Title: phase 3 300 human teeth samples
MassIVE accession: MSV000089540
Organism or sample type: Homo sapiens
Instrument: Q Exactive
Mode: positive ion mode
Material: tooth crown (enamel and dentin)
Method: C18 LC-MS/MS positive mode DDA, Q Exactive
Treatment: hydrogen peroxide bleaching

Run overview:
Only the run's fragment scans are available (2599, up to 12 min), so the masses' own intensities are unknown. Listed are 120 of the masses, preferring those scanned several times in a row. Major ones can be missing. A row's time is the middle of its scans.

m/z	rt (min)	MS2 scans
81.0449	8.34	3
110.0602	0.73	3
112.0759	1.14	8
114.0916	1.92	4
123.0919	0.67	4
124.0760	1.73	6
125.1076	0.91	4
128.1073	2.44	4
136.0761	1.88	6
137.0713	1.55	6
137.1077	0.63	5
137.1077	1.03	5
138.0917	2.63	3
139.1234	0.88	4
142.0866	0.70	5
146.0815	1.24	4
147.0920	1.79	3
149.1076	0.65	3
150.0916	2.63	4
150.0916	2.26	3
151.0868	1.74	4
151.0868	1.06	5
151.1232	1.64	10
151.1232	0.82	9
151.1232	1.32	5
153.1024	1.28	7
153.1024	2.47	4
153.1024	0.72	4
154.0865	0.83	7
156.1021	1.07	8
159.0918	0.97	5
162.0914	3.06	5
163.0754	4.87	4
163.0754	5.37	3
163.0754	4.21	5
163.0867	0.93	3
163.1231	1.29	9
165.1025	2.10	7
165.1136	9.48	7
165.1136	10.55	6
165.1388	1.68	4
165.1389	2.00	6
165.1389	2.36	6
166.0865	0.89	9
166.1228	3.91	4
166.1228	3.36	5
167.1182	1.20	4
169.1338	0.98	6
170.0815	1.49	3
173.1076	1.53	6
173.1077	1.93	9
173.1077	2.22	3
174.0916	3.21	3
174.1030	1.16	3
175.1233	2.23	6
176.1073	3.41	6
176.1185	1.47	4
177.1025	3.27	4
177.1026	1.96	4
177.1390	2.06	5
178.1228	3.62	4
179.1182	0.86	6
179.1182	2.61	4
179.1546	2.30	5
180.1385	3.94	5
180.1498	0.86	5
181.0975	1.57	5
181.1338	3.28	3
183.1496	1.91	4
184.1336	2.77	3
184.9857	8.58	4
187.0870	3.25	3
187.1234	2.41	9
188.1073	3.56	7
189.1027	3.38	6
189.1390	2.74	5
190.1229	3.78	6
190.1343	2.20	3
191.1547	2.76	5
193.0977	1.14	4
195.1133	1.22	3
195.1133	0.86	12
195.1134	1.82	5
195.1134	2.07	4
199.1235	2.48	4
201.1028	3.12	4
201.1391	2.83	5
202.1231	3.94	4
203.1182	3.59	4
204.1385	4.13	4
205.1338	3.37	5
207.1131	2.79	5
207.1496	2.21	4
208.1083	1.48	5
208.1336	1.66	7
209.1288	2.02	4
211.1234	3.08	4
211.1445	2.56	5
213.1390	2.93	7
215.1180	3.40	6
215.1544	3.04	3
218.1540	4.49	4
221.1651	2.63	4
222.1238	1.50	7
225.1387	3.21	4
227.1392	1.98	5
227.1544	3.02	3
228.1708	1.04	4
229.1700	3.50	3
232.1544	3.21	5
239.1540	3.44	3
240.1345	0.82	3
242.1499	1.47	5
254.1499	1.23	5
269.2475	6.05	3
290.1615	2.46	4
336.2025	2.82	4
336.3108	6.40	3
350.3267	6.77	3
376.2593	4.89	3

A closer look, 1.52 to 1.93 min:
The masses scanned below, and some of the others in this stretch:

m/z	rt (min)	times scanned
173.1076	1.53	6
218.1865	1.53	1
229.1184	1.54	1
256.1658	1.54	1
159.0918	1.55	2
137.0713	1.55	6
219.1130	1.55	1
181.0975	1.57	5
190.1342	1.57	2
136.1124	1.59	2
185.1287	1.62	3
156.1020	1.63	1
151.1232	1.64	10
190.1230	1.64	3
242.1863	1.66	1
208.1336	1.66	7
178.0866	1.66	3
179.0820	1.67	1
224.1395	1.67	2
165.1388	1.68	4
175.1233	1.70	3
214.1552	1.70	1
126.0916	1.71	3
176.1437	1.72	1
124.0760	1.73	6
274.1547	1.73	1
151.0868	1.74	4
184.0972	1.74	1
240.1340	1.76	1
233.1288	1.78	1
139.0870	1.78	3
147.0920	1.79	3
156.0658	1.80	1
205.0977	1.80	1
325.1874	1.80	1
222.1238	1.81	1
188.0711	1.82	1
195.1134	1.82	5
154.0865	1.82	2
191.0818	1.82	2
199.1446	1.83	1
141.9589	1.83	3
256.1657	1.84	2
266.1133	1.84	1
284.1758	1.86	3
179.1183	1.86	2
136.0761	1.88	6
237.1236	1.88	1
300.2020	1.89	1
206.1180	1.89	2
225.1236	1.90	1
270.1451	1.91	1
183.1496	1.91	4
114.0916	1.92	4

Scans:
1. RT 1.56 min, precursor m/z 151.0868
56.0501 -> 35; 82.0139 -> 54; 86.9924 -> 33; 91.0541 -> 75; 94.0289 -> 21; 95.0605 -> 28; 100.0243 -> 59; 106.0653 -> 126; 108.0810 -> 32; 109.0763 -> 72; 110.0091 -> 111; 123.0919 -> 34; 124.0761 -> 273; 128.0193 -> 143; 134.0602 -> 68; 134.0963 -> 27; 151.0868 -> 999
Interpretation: The ion is C8H11N2O+.
Annotated peaks: 56.0501 = C3H6N+ (C5H5NO lost); 91.0541 = C7H7+ (CH4N2O lost); 94.0289 = C5H4NO+ (C3H7N lost); 95.0605 = C5H7N2+ (C3H4O lost); 106.0653 = C7H8N+ (CH3NO lost); 108.0810 = C7H10N+ (HNCO lost); 109.0763 = C6H9N2+ (C2H2O lost); 123.0919 = C7H11N2+ (CO lost); 124.0761 = C7H10NO+ (HCN lost); 134.0602 = C8H8NO+ (NH3 lost); 151.0868 = C8H11N2O+ (precursor)

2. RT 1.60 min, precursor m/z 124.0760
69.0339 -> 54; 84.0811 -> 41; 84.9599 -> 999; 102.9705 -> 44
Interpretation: Best ion formula, uncertain: C7H10NO+. This scan alone may not settle the call. Much of the strong signal is not assigned to this ion.

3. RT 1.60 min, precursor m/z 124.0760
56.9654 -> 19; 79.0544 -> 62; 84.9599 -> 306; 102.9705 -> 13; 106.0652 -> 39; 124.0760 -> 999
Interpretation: Likely formula C7H9NO ([M+H]+, ion C7H10NO+).

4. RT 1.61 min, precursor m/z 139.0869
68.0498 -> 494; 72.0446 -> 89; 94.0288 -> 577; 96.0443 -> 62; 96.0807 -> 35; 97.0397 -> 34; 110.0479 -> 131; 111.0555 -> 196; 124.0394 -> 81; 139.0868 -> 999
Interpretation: Best ion formula, uncertain: C7H11N2O+.
Annotated peaks: 68.0498 = C4H6N+ (C3H5NO lost); 72.0446 = C3H6NO+ (C4H5N lost); 94.0288 = C5H4NO+ (C2H7N lost); 96.0443 = C5H6NO+ (C2H5N lost); 96.0807 = C6H10N+ (HNCO lost); 97.0397 = C4H5N2O+ (C3H6 lost); 110.0479 = C5H6N2O+•; 111.0555 = C5H7N2O+ (C2H4 lost); 139.0868 = C7H11N2O+ (precursor)

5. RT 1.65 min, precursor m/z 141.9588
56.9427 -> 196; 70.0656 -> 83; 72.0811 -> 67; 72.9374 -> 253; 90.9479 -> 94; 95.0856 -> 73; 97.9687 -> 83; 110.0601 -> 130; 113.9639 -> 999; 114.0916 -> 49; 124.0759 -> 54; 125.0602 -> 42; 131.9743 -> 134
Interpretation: Probably not a sample metabolite as such: iron adduct ion, FeC3H4NO2+.

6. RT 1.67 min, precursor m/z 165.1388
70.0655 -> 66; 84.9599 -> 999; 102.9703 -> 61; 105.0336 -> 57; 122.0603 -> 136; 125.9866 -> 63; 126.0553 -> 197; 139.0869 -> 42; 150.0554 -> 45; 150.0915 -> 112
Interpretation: Best ion formula, uncertain: C10H17N2+. This scan alone may not settle the call. Much of the strong signal is not assigned to this ion.

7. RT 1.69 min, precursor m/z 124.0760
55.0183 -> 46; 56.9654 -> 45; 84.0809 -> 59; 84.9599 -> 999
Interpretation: Best ion formula, uncertain: C7H10NO+. This scan alone may not settle the call. Much of the strong signal is not assigned to this ion.

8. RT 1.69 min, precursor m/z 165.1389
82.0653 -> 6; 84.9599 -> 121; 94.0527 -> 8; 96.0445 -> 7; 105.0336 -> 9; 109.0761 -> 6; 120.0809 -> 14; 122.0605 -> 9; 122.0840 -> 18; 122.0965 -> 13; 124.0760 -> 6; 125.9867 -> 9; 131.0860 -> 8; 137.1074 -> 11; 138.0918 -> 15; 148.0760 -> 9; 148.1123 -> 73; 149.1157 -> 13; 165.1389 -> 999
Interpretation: Best ion formula, uncertain: C10H17N2+.

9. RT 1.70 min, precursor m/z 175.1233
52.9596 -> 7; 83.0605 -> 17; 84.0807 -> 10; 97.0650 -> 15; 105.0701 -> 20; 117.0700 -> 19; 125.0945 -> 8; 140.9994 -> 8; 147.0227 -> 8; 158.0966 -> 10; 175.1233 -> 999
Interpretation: Likely formula C11H14N2 ([M+H]+, ion C11H15N2+).
Annotated peaks: 83.0605 = C4H7N2+ (C7H8 lost); 84.0807 = C5H10N+ (C6H5N lost); 105.0701 = C8H9+ (C3H6N2 lost); 117.0700 = C9H9+ (C2H6N2 lost); 158.0966 = C11H12N+ (NH3 lost); 175.1233 = C11H15N2+ (precursor)

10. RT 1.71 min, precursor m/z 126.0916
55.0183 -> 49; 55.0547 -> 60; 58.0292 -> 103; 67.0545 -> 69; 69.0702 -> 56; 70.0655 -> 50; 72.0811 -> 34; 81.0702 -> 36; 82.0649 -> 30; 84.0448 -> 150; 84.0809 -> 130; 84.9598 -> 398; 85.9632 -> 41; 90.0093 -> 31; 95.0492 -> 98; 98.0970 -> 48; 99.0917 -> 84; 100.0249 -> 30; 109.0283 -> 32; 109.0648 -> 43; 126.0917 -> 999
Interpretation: Best ion formula, uncertain: C7H12NO+.
Annotated peaks: 55.0183 = C3H3O+ (C4H9N lost); 55.0547 = C4H7+ (C3H5NO lost); 58.0292 = C2H4NO+ (C5H8 lost); 67.0545 = C5H7+ (C2H5NO lost); 69.0702 = C5H9+ (C2H3NO lost); 70.0655 = C4H8N+ (C3H4O lost); 72.0811 = C4H10N+ (C3H2O lost); 81.0702 = C6H9+ (CH3NO lost); 82.0649 = C5H8N+ (C2H4O lost); 84.0448 = C4H6NO+ (C3H6 lost); 84.0809 = C5H10N+ (C2H2O lost); 95.0492 = C6H7O+ (CH5N lost); 98.0970 = C6H12N+ (CO lost); 109.0648 = C7H9O+ (NH3 lost); 126.0917 = C7H12NO+ (precursor)

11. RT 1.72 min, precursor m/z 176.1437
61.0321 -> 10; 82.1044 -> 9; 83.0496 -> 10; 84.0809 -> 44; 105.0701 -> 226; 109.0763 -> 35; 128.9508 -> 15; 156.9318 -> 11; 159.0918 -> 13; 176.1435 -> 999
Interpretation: The ion is C12H18N+.
Annotated peaks: 84.0809 = C5H10N+ (C7H8 lost); 105.0701 = C8H9+ (C4H9N lost); 176.1435 = C12H18N+ (precursor)

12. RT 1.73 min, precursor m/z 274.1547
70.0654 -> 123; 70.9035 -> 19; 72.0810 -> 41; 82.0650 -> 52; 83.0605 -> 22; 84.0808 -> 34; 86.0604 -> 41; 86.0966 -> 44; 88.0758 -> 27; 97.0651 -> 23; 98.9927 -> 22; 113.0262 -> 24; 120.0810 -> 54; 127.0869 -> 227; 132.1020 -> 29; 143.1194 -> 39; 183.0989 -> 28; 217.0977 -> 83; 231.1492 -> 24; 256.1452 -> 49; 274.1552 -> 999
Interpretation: Best ion formula, uncertain: C15H20N3O2+.
Annotated peaks: 70.0654 = C4H8N+; 72.0810 = C4H10N+; 82.0650 = C5H8N+; 83.0605 = C4H7N2+; 84.0808 = C5H10N+; 86.0604 = C4H8NO+; 86.0966 = C5H12N+; 88.0758 = C4H10NO+; 97.0651 = C6H9O+; 120.0810 = C8H10N+; 127.0869 = C6H11N2O+; 132.1020 = C6H14NO2+; 217.0977 = C12H13N2O2+ (C3H7N lost); 231.1492 = C14H19N2O+ (HNCO lost); 256.1452 = C15H18N3O+ (H2O lost); 274.1552 = C15H20N3O2+ (precursor)

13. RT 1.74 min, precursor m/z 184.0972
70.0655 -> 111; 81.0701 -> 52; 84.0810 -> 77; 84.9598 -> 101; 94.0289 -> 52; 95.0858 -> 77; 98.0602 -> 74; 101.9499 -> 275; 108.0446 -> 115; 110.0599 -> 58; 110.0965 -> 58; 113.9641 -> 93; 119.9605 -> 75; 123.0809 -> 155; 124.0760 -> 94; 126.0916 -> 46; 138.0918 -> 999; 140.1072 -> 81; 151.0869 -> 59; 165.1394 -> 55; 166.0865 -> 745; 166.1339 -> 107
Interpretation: Likely formula C9H13NO3 ([M+H]+, ion C9H14NO3+).
Annotated peaks: 70.0655 = C4H8N+; 81.0701 = C6H9+; 84.0810 = C5H10N+; 94.0289 = C5H4NO+ (C4H10O2 lost); 95.0858 = C7H11+ (C2H3NO3 lost); 98.0602 = C5H8NO+ (C4H6O2 lost); 108.0446 = C6H6NO+ (C3H8O2 lost); 110.0599 = C6H8NO+ (C3H6O2 lost); 110.0965 = C7H12N+ (C2H2O3 lost); 123.0809 = C8H11O+ (CH3NO2 lost); 124.0760 = C7H10NO+ (C2H4O2 lost); 126.0916 = C7H12NO+ (C2H2O2 lost); 138.0918 = C8H12NO+ (CH2O2 lost); 140.1072 = C8H14NO+ (CO2 lost); 166.0865 = C9H12NO2+ (H2O lost)

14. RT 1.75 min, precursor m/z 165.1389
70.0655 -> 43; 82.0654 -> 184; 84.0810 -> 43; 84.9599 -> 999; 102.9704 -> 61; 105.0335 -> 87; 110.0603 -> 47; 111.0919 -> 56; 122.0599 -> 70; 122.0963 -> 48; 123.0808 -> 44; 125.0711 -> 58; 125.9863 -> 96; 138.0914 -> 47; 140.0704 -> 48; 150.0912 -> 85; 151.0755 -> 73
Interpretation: The ion is C10H17N2+. This scan alone may not settle the call. Much of the strong signal is not assigned to this ion.

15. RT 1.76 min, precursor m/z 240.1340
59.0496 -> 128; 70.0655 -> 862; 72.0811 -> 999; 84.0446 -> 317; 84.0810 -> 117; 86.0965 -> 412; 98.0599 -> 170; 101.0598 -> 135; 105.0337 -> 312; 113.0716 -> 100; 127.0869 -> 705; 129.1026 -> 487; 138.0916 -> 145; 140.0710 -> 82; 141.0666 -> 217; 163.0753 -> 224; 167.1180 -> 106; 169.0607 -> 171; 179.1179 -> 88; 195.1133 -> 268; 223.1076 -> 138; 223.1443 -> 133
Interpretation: Likely formula C11H17N3O3 ([M+H]+, ion C11H18N3O3+).
Structure candidates for C11H17N3O3 [M+H]+, most likely first: O=C1CCC(C(=O)NCC(=O)N2CCCC2)N1 (0.20); something else (0.80)
Annotated peaks: 59.0496 = C3H7O+; 70.0655 = C4H8N+; 72.0811 = C4H10N+; 84.0446 = C4H6NO+; 84.0810 = C5H10N+; 86.0965 = C5H12N+; 98.0599 = C5H8NO+; 101.0598 = C5H9O2+; 105.0337 = C7H5O+; 113.0716 = C5H9N2O+; 127.0869 = C6H11N2O+; 129.1026 = C6H13N2O+; 138.0916 = C8H12NO+; 140.0710 = C7H10NO2+; 141.0666 = C6H9N2O2+ (C5H9NO lost); 163.0753 = C10H11O2+ (CH7N3O lost); 167.1180 = C9H15N2O+ (C2H3NO2 lost); 169.0607 = C7H9N2O3+ (C4H9N lost); 179.1179 = C10H15N2O+ (CH3NO2 lost); 195.1133 = C10H15N2O2+ (CH3NO lost); 223.1076 = C11H15N2O3+ (NH3 lost)

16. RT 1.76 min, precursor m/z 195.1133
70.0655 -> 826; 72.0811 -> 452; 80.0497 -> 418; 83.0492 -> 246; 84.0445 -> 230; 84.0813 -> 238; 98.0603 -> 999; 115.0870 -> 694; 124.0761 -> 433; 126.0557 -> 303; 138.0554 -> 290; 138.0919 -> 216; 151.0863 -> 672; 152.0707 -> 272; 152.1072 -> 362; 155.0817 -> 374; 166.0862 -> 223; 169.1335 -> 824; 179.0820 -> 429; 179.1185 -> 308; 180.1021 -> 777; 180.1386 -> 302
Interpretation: Best ion formula, uncertain: C10H15N2O2+.
Annotated peaks: 70.0655 = C4H8N+; 72.0811 = C4H10N+; 80.0497 = C5H6N+; 83.0492 = C5H7O+; 84.0445 = C4H6NO+; 84.0813 = C5H10N+; 98.0603 = C5H8NO+ (C5H7NO lost); 115.0870 = C5H11N2O+ (C5H4O lost); 124.0761 = C7H10NO+ (C3H5NO lost); 126.0557 = C6H8NO2+ (C4H7N lost); 138.0554 = C7H8NO2+ (C3H7N lost); 138.0919 = C8H12NO+ (C2H3NO lost); 151.0863 = C8H11N2O+ (C2H4O lost); 152.0707 = C8H10NO2+ (C2H5N lost); 152.1072 = C9H14NO+ (HNCO lost); 155.0817 = C7H11N2O2+ (C3H4 lost); 166.0862 = C9H12NO2+ (CH3N lost); 179.0820 = C9H11N2O2+ (CH4 lost)

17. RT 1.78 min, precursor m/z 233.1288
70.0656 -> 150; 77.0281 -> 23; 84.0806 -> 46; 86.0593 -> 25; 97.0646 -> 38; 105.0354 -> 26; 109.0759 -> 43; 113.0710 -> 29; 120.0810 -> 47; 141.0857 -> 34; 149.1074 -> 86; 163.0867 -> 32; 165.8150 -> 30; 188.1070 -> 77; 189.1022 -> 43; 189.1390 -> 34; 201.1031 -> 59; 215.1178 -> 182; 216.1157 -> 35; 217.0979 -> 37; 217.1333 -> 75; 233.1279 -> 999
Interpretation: Best ion formula, uncertain: C13H17N2O2+.
Annotated peaks: 70.0656 = C4H8N+; 84.0806 = C5H10N+; 86.0593 = C4H8NO+; 97.0646 = C6H9O+; 109.0759 = C6H9N2+; 113.0710 = C5H9N2O+; 120.0810 = C8H10N+; 149.1074 = C9H13N2+ (C4H4O2 lost); 163.0867 = C9H11N2O+ (C4H6O lost); 188.1070 = C12H14NO+ (CH3NO lost); 189.1022 = C11H13N2O+ (C2H4O lost); 189.1390 = C12H17N2+ (CO2 lost); 201.1031 = C12H13N2O+ (CH4O lost); 215.1178 = C13H15N2O+ (H2O lost); 217.0979 = C12H13N2O2+ (CH4 lost); 233.1279 = C13H17N2O2+ (precursor)

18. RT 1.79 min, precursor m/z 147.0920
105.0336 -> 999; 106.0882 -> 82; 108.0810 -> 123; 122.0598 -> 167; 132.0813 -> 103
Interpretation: Best ion formula, uncertain: C9H11N2+. This scan alone may not settle the call. Much of the strong signal is not assigned to this ion.

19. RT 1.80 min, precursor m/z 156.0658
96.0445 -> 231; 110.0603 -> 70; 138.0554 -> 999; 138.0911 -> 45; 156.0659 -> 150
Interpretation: Likely formula C7H9NO3 ([M+H]+, ion C7H10NO3+).
Structure candidates for C7H9NO3 [M+H]+, most likely first: 3-(5-oxo-1,2-dihydropyrrol-4-yl)propanoic acid, O=C(O)CCC1=CCNC1=O (0.21); 3-(5-methyl-1,3-oxazol-4-yl)propanoic acid, Cc1ocnc1CCC(=O)O (0.05); something else (0.74)
Annotated peaks: 96.0445 = C5H6NO+ (C2H4O2 lost); 110.0603 = C6H8NO+ (CH2O2 lost); 138.0554 = C7H8NO2+ (H2O lost); 156.0659 = C7H10NO3+ (precursor)

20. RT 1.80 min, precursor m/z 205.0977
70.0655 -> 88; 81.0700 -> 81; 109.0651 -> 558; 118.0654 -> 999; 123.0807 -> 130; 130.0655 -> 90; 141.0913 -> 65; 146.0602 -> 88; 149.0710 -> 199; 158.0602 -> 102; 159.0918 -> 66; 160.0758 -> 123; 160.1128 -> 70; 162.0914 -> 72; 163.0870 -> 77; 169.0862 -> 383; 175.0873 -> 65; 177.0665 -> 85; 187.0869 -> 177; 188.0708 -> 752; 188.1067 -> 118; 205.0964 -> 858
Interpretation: The ion is C11H13N2O2+.
Annotated peaks: 70.0655 = C4H8N+; 81.0700 = C6H9+; 109.0651 = C7H9O+ (C4H4N2O lost); 118.0654 = C8H8N+ (C3H5NO2 lost); 123.0807 = C8H11O+ (C3H2N2O lost); 130.0655 = C9H8N+ (C2H5NO2 lost); 146.0602 = C9H8NO+ (C2H5NO lost); 149.0710 = C8H9N2O+ (C3H4O lost); 158.0602 = C10H8NO+ (CH5NO lost); 159.0918 = C10H11N2+ (CH2O2 lost); 160.0758 = C10H10NO+ (CH3NO lost); 162.0914 = C10H12NO+ (HNCO lost); 163.0870 = C9H11N2O+ (C2H2O lost); 175.0873 = C10H11N2O+ (CH2O lost); 177.0665 = C9H9N2O2+ (C2H4 lost); 187.0869 = C11H11N2O+ (H2O lost); 188.0708 = C11H10NO2+ (NH3 lost); 205.0964 = C11H13N2O2+ (precursor)

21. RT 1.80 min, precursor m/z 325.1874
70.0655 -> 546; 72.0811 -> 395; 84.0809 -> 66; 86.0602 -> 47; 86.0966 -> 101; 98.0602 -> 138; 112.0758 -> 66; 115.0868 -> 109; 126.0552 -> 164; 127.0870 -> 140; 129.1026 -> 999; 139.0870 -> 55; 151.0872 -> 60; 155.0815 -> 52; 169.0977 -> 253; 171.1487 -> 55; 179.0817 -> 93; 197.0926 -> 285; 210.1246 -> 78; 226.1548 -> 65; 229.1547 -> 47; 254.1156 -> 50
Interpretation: Likely formula C15H24N4O4 ([M+H]+, ion C15H25N4O4+). Likely class: Carboxylic acids and derivatives.
Structure candidates for C15H24N4O4 [M+H]+, most likely first: CC(NC(=O)C1CCCN1C=O)C(=O)NCC(=O)N1CCCC1 (in silico) (0.16); something else (0.84)
Annotated peaks: 70.0655 = C4H8N+; 72.0811 = C4H10N+; 84.0809 = C5H10N+; 86.0602 = C4H8NO+; 86.0966 = C5H12N+; 98.0602 = C5H8NO+; 112.0758 = C6H10NO+; 115.0868 = C5H11N2O+; 126.0552 = C6H8NO2+; 127.0870 = C6H11N2O+; 129.1026 = C6H13N2O+; 139.0870 = C7H11N2O+; 151.0872 = C8H11N2O+; 155.0815 = C7H11N2O2+; 169.0977 = C8H13N2O2+; 171.1487 = C9H19N2O+; 179.0817 = C9H11N2O2+; 197.0926 = C9H13N2O3+; 210.1246 = C10H16N3O2+; 226.1548 = C11H20N3O2+ (C4H5NO2 lost); 229.1547 = C11H21N2O3+ (C4H4N2O lost)

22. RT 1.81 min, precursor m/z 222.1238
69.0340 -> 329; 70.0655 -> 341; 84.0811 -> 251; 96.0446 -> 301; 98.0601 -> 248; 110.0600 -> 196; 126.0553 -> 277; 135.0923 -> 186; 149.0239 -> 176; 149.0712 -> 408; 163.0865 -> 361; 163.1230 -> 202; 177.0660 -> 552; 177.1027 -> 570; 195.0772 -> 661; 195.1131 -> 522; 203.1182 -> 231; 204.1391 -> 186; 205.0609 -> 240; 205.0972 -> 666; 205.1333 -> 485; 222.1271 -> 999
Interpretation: The ion is C11H16N3O2+.
Annotated peaks: 69.0340 = C4H5O+; 70.0655 = C4H8N+; 84.0811 = C5H10N+; 96.0446 = C5H6NO+; 98.0601 = C5H8NO+; 110.0600 = C6H8NO+; 126.0553 = C6H8NO2+ (C5H8N2 lost); 135.0923 = C8H11N2+ (C3H5NO2 lost); 149.0712 = C8H9N2O+ (C3H7NO lost); 163.0865 = C9H11N2O+ (C2H5NO lost); 163.1230 = C10H15N2+ (CHNO2 lost); 177.0660 = C9H9N2O2+ (C2H7N lost); 177.1027 = C10H13N2O+ (CH3NO lost); 195.1131 = C10H15N2O2+ (HCN lost); 205.0972 = C11H13N2O2+ (NH3 lost)

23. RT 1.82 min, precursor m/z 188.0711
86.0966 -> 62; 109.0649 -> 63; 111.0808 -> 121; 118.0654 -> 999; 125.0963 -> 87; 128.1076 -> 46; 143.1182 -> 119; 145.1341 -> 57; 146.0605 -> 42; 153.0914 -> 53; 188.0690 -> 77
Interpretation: The ion is C11H10NO2+.
Annotated peaks: 118.0654 = C8H8N+ (C3H2O2 lost); 146.0605 = C9H8NO+ (C2H2O lost); 188.0690 = C11H10NO2+ (precursor)

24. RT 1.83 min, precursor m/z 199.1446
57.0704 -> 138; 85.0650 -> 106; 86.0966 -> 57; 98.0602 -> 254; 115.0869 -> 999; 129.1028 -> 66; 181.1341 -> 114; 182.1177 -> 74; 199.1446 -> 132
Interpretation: The ion is C10H19N2O2+.
Annotated peaks: 57.0704 = C4H9+; 85.0650 = C5H9O+; 86.0966 = C5H12N+; 98.0602 = C5H8NO+; 115.0869 = C5H11N2O+ (C5H8O lost); 129.1028 = C6H13N2O+ (C4H6O lost); 181.1341 = C10H17N2O+ (H2O lost); 182.1177 = C10H16NO2+ (NH3 lost); 199.1446 = C10H19N2O2+ (precursor)

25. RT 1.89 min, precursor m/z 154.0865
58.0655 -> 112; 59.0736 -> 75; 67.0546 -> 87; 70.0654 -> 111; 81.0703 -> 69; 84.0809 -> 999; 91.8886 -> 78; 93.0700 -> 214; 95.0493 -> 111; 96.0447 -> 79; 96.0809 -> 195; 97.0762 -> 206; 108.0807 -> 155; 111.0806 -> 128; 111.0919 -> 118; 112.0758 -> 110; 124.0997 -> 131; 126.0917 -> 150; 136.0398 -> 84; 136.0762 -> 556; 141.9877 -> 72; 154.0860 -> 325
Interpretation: The ion is C8H12NO2+.
Annotated peaks: 58.0655 = C3H8N+ (C5H4O2 lost); 67.0546 = C5H7+ (C3H5NO2 lost); 70.0654 = C4H8N+ (C4H4O2 lost); 81.0703 = C6H9+ (C2H3NO2 lost); 84.0809 = C5H10N+ (C3H2O2 lost); 93.0700 = C7H9+ (CH3NO2 lost); 95.0493 = C6H7O+ (C2H5NO lost); 96.0447 = C5H6NO+ (C3H6O lost); 96.0809 = C6H10N+ (C2H2O2 lost); 108.0807 = C7H10N+ (CH2O2 lost); 111.0806 = C7H11O+ (HNCO lost); 112.0758 = C6H10NO+ (C2H2O lost); 126.0917 = C7H12NO+ (CO lost); 136.0762 = C8H10NO+ (H2O lost); 154.0860 = C8H12NO2+ (precursor)

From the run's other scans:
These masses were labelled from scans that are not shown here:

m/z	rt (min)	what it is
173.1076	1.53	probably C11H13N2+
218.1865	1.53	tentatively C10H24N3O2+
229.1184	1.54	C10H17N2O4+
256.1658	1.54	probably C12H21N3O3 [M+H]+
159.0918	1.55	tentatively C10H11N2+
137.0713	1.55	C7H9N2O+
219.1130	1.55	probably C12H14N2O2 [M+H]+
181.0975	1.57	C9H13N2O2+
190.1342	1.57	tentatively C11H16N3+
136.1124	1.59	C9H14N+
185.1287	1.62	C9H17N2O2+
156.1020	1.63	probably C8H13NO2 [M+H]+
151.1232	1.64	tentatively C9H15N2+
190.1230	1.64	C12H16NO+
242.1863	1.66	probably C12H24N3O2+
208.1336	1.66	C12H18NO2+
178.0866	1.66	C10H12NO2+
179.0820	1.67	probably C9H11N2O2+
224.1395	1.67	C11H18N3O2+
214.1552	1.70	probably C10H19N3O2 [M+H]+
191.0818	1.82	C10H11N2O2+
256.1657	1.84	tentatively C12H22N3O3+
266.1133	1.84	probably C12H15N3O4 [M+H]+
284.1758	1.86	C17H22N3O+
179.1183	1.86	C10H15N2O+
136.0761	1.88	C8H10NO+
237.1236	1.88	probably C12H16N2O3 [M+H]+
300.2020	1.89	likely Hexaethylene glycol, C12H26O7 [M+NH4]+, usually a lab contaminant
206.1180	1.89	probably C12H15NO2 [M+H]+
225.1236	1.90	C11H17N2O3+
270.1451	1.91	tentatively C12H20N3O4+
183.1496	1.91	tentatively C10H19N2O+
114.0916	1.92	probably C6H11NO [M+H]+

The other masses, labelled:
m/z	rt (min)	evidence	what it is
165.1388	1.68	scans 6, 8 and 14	tentatively C10H17N2+ (the spectrum may be mixed)
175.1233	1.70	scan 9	probably C11H14N2 [M+H]+
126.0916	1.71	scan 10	tentatively C7H12NO+
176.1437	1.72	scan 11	C12H18N+
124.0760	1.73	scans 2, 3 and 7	probably C7H9NO [M+H]+
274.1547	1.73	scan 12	tentatively C15H20N3O2+
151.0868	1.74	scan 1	C8H11N2O+
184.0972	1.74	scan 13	probably C9H13NO3 [M+H]+
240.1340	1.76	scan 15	probably C11H17N3O3 [M+H]+
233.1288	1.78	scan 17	tentatively C13H17N2O2+
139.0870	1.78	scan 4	tentatively C7H11N2O+
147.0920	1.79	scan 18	tentatively C9H11N2+ (the spectrum may be mixed)
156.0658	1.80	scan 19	probably C7H9NO3 [M+H]+
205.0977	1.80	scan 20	C11H13N2O2+
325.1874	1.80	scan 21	probably C15H24N4O4 [M+H]+
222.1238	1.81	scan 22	C11H16N3O2+
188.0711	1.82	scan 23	C11H10NO2+
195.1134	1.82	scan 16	tentatively C10H15N2O2+
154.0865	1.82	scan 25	C8H12NO2+
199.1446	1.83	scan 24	C10H19N2O2+
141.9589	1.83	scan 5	probably an iron adduct ion